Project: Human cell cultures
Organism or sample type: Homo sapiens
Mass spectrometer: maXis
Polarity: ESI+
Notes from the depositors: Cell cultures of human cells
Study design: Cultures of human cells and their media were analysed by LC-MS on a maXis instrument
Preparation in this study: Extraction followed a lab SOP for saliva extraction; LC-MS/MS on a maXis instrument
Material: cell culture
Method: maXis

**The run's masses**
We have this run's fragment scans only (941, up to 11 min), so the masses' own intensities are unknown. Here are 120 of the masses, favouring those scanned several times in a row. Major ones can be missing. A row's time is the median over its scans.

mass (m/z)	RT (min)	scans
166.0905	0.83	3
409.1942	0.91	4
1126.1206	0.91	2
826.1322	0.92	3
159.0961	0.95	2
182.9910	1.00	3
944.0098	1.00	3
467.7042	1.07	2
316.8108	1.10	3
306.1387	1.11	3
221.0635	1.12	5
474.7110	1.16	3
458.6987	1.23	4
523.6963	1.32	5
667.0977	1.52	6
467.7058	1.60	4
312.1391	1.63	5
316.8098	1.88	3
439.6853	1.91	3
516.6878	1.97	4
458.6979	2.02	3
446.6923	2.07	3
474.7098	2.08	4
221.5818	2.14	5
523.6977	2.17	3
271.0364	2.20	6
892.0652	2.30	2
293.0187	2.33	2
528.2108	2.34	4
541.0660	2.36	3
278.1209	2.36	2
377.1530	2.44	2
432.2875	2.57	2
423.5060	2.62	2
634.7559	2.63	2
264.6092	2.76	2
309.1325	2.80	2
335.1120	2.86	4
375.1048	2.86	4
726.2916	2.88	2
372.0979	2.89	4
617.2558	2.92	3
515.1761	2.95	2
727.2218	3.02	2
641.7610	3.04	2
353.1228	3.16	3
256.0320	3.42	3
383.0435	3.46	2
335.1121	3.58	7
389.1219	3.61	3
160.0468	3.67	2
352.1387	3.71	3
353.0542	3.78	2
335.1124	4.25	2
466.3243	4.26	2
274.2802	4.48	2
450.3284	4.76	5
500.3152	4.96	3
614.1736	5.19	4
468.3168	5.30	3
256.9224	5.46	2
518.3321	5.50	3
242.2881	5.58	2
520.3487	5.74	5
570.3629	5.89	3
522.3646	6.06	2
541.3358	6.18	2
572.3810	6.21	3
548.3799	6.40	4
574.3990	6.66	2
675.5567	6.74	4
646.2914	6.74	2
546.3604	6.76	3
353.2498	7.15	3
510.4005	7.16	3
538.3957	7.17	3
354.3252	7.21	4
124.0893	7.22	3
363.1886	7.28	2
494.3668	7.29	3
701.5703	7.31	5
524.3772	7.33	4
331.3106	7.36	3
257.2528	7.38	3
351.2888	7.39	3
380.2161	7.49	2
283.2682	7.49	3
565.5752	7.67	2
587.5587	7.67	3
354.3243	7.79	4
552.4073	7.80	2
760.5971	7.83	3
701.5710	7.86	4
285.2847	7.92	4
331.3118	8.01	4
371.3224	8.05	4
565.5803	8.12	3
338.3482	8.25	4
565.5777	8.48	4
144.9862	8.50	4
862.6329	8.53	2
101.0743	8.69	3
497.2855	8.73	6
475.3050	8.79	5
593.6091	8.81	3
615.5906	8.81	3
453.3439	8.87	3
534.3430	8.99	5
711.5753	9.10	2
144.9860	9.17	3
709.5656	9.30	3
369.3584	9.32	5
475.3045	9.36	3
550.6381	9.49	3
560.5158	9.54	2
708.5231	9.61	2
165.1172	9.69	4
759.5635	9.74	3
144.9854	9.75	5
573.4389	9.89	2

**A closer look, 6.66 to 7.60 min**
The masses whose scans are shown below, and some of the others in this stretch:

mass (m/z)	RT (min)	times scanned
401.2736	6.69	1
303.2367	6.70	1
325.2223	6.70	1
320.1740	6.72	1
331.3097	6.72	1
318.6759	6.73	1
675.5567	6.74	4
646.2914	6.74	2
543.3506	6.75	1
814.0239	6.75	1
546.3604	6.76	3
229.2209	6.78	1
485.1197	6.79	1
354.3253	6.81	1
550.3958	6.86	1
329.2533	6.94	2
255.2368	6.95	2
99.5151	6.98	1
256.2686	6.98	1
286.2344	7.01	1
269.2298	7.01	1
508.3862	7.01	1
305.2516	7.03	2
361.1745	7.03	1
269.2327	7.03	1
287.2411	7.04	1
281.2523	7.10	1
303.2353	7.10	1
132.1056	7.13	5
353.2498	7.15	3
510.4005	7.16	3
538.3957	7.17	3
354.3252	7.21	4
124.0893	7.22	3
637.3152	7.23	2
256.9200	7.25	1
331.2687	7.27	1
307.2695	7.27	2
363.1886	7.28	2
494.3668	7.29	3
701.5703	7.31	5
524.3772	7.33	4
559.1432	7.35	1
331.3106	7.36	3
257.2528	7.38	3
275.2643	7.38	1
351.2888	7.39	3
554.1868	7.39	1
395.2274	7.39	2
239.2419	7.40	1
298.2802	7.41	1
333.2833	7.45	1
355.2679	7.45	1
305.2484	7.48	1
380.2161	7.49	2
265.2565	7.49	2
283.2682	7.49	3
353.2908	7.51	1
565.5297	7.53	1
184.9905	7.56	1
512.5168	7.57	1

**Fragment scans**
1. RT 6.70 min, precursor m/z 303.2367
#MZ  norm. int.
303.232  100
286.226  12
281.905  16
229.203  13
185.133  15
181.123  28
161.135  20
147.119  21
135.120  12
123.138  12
No confident formula. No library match.

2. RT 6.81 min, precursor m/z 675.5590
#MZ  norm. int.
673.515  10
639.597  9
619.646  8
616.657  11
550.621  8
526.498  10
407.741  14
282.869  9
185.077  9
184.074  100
Tentative formulas, best first: C40H76NaO6+ 0.13. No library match.

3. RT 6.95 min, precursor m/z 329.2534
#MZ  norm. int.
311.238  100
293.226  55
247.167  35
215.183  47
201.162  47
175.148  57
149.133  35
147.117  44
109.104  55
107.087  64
Ion formula probably C22H33O2+. This scan alone may not settle the call.
Assigned peaks:
  311.238 C22H31O+ (H2O lost)
  293.226 C22H29+ (2 H2O lost)
  215.183 C16H23+ (C6H10O2 lost)
  175.148 C13H19+ (C9H14O2 lost)
  149.133 C11H17+ (C11H16O2 lost)
  147.117 C11H15+ (C11H18O2 lost)
  107.087 C8H11+

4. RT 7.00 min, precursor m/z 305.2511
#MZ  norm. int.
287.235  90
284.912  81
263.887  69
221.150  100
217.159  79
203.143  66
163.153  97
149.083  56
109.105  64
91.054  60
Ion formula probably C20H33O2+.

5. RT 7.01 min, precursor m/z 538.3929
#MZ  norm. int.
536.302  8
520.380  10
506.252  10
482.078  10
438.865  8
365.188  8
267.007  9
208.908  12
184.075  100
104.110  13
Ion formula probably C27H57NO7P+. This scan alone may not settle the call.
Assigned peaks:
  520.380 C27H55NO6P+ (H2O lost)

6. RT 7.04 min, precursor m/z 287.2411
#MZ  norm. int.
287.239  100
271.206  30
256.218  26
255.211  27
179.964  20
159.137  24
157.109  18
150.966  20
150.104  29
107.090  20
Ion formula probably C20H31O+.

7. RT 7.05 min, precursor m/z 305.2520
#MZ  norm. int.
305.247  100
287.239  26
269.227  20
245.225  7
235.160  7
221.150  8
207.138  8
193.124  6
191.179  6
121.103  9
Tentatively the lipid FA 20:4 (C20H32O2, [M+H]+).
Assigned peaks:
  305.247 C20H33O2+ (precursor)
  287.239 C20H31O+ (H2O lost)
  269.227 C20H29+ (2 H2O lost)
  245.225 C18H29+ (C2H4O2 lost)
  207.138 C13H19O2+ (C7H14 lost)
  193.124 C12H17O2+ (C8H16 lost)
  191.179 C14H23+ (C6H10O2 lost)
  121.103 C9H13+ (C11H20O2 lost)

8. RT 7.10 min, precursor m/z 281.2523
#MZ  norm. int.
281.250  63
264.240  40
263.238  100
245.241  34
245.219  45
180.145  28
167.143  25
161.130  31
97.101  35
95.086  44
Ion formula probably C18H33O2+. Much of the strong signal is not assigned to this ion.

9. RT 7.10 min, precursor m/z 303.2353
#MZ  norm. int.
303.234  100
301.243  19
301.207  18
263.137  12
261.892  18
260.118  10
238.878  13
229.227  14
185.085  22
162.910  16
Ion formula probably C18H32NaO2+. Another ion of the same compound would help confirm this. Much of the strong signal is not assigned to this ion.

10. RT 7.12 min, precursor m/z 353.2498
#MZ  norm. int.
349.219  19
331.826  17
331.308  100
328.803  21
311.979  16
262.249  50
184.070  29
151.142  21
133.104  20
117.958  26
Ion formula C22H34NaO2+; adduct and structure open. Another ion of the same compound would help confirm this.

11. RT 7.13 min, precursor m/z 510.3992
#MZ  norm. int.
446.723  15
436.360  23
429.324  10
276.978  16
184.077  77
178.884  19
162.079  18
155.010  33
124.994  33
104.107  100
Ion C26H57NO6P+, likely [M+H]+ of C26H56NO6P; structure open.
Assigned peaks:
  436.360 C23H51NO4P+ (C3H6O2 lost)
  155.010 C3H8O5P+
  104.107 C5H14NO+

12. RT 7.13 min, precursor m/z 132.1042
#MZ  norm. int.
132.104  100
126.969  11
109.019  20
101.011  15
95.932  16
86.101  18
Ion formula probably C6H14NO2+. This scan alone may not settle the call.

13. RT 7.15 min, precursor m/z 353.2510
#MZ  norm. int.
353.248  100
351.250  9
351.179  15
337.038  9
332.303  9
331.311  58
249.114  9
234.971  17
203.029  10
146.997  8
Ion formula C22H34NaO2+; adduct and structure open. Another ion of the same compound would help confirm this.

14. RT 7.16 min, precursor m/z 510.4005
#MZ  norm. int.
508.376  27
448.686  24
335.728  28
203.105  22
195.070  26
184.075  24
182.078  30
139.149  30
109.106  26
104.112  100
Ion formula probably C26H57NO6P+. This scan alone may not settle the call.

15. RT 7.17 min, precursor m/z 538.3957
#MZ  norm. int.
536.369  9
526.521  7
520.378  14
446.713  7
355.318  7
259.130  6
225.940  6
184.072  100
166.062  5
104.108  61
Tentatively the lipid LPC 19:0 (C27H56NO7P, [M+H]+).
Assigned peaks:
  520.378 C27H55NO6P+ (H2O lost)
  259.130 C9H24O6P+
  184.072 C5H15NO4P+
  166.062 C5H13NO3P+
  104.108 C5H14NO+

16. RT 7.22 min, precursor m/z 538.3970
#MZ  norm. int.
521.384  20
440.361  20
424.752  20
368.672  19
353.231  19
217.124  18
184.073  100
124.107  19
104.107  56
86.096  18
Ion formula probably C27H57NO7P+. This scan alone may not settle the call.
Assigned peaks:
  217.124 C14H17O2+
  184.073 C5H15NO4P+
  104.107 C5H14NO+
  86.096 C5H12N+

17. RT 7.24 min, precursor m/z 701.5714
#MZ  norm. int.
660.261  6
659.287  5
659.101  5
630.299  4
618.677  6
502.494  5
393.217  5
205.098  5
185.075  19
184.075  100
Probably SM 34:2;O2, C39H77N2O6P, as [M+H]+. This scan alone may not settle the call.
Assigned peaks:
  393.217 C17H34N2O6P+

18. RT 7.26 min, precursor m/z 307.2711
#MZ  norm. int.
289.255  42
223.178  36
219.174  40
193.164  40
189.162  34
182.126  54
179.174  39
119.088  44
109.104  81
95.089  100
No confident formula. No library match.

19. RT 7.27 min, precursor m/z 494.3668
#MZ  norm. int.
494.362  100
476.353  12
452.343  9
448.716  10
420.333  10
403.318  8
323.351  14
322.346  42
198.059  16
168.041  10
Ion formula probably C25H53NO6P+. This scan alone may not settle the call.

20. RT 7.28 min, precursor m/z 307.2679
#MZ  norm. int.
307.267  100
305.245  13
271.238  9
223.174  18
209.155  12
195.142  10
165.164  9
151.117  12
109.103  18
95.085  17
Ion formula probably C20H35O2+.

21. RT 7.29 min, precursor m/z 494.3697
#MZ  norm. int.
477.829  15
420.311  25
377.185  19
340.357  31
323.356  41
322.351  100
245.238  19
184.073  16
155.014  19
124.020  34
Ion formula probably C25H53NO6P+. This scan alone may not settle the call.
Assigned peaks:
  340.357 C22H46NO+ (C3H7O5P lost)
  322.351 C22H44N+ (C3H9O6P lost)
  184.073 C5H15NO4P+

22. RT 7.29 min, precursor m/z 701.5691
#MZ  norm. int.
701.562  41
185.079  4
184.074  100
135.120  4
Ion C39H78N2O6P+, likely [M+H]+ of C39H77N2O6P; structure open.
Assigned peaks:
  701.562 C39H78N2O6P+ (precursor)
  184.074 C5H15NO4P+

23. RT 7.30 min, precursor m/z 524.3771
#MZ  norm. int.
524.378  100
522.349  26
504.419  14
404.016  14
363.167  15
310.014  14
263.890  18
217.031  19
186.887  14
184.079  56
Ion formula probably C26H55NO7P+. Much of the strong signal is not assigned to this ion.

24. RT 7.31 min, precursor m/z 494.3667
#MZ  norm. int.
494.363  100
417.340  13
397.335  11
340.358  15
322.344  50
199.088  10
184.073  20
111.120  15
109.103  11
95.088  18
Ion formula C25H53NO6P+; adduct and structure open. This scan alone may not settle the call.

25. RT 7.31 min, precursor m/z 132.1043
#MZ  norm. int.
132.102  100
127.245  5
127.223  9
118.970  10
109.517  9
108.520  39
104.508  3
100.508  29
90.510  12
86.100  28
Ion formula probably C6H14NO2+. This scan alone may not settle the call.

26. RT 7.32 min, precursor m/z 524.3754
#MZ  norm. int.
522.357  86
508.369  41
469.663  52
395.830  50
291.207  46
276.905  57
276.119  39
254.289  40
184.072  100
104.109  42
LPC 18:0, C26H54NO7P, [M+H]+; lysophosphatidylcholine by its class-specific fragments.
Assigned peaks:
  291.207 C15H32O3P+
  184.072 C5H15NO4P+
  104.109 C5H14NO+

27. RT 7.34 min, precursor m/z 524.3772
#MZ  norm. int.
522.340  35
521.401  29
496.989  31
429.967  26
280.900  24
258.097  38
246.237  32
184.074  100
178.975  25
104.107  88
lysophosphatidylcholine; LPC 18:0; C26H54NO7P; [M+H]+.
Assigned peaks:
  184.074 C5H15NO4P+
  178.975 C4H4O6P+
  104.107 C5H14NO+

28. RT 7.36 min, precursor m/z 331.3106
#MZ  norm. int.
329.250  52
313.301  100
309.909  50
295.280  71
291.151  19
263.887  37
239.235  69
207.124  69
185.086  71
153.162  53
Losses from the precursor: H2O to 313.301. No confident formula. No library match.

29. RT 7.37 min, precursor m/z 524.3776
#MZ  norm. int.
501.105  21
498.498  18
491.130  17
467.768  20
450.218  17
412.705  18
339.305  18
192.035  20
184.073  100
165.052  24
Ion formula probably C26H55NO7P+.

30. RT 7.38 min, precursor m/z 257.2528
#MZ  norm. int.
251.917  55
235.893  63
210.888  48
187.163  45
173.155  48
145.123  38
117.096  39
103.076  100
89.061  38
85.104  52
No confident formula. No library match.

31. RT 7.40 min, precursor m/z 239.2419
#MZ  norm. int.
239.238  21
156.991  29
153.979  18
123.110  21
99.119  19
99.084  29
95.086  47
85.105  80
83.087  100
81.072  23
No confident formula. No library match.

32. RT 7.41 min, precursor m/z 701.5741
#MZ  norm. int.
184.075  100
Ion C39H78N2O6P+, likely [M+H]+ of C39H77N2O6P; structure open.

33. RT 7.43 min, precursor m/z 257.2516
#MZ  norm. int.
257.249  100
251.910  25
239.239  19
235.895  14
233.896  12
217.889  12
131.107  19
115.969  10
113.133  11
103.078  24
Ion formula probably C16H33O2+. This scan alone may not settle the call.

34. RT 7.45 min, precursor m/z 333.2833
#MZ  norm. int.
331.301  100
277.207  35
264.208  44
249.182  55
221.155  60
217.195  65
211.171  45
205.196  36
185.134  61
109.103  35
Ion formula probably C22H37O2+. This scan alone may not settle the call.

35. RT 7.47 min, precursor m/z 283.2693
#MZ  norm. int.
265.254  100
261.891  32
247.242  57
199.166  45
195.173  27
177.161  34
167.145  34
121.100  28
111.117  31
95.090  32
No confident formula. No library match.

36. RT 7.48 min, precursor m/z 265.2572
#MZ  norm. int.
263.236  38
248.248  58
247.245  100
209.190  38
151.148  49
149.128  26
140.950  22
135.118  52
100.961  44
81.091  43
Losses from the precursor: H2O to 247.245. Fragments with one fitting formula: 149.128 C6H17N2O2+. No confident formula. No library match.

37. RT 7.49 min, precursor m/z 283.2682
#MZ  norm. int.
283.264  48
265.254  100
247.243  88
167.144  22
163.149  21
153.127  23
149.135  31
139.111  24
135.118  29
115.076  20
Ion formula C18H35O2+; adduct and structure open. This scan alone may not settle the call.
Assigned peaks:
  283.264 C18H35O2+ (precursor)
  265.254 C18H33O+ (H2O lost)
  247.243 C18H31+ (2 H2O lost)
  167.144 C11H19O+ (C7H16O lost)
  153.127 C10H17O+ (C8H18O lost)
  149.135 C11H17+
  139.111 C9H15O+ (C9H20O lost)
  135.118 C10H15+
  115.076 C6H11O2+ (C12H24 lost)

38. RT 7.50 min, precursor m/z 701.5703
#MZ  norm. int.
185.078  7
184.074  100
Tentatively the lipid SM 34:2;O2 (C39H77N2O6P, [M+H]+). This scan alone may not settle the call.
Assigned peaks:
  184.074 C5H15NO4P+

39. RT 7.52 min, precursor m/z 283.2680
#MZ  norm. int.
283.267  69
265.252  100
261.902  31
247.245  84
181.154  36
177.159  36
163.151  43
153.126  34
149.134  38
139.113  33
Ion formula C18H35O2+; adduct and structure open. This scan alone may not settle the call.

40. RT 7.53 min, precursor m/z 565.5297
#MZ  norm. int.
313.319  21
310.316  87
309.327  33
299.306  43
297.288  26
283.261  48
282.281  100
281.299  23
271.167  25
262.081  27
Ion formula probably C36H69O4+. This scan alone may not settle the call. Much of the strong signal is not assigned to this ion.

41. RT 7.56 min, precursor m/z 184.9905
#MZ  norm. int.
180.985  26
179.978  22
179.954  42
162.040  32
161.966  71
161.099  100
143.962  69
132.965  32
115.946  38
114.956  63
Reads as inorganic or metal-containing ion. This scan alone may not settle the call.

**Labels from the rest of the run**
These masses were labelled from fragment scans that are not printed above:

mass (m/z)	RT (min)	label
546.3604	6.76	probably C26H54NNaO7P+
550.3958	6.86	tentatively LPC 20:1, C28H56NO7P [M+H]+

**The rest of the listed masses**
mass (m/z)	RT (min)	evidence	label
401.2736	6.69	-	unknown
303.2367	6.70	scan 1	unknown
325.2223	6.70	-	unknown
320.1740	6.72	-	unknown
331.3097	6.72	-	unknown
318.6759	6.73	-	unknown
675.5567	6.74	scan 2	unknown
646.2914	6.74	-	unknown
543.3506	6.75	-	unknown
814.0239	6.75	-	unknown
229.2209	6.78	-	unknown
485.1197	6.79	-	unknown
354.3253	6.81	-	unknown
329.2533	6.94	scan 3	tentatively C22H33O2+
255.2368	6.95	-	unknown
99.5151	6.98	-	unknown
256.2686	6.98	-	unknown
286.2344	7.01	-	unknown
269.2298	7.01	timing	probably [M+H-2H2O]+ of the molecule that gives 305.2516 (tentatively FA 20:4)
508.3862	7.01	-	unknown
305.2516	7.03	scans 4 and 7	tentatively FA 20:4, C20H32O2 [M+H]+
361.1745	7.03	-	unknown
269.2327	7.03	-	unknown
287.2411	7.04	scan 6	tentatively C20H31O+
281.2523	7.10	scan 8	tentatively C18H33O2+ (the spectrum may be mixed)
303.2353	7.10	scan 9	tentatively C18H32NaO2+ (the spectrum may be mixed)
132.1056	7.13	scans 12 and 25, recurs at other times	tentatively C6H14NO2+ (perhaps background, or a peak's tail)
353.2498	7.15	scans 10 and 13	probably C22H34NaO2+
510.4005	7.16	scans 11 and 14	probably C26H56NO6P [M+H]+
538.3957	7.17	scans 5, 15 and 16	tentatively LPC 19:0, C27H56NO7P [M+H]+
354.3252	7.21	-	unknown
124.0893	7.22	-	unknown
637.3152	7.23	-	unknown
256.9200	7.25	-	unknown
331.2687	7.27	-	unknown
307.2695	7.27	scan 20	tentatively C20H35O2+
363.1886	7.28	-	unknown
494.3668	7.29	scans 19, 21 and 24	tentatively C25H53NO6P+
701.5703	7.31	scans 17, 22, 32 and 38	likely SM 34:2;O2, C39H77N2O6P [M+H]+
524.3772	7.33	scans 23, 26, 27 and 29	LPC 18:0, C26H54NO7P [M+H]+
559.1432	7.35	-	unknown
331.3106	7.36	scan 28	unknown
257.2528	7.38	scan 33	tentatively C16H33O2+
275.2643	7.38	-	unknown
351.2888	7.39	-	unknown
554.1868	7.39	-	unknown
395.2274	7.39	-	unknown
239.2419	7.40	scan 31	unknown
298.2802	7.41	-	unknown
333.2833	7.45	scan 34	tentatively C22H37O2+
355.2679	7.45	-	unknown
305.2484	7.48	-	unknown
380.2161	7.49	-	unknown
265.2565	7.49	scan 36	unknown
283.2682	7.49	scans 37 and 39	probably C18H35O2+
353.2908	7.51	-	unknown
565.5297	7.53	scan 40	tentatively C36H69O4+ (the spectrum may be mixed)
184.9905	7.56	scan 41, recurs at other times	probably an inorganic or metal-containing ion (perhaps background, or a peak's tail)
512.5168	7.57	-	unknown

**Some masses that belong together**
- At 7.03 min, 2 masses probably come from one molecule, tentatively FA 20:4 (C20H32O2): 305.2516 [M+H]+ and 269.2298 [M+H-2H2O]+.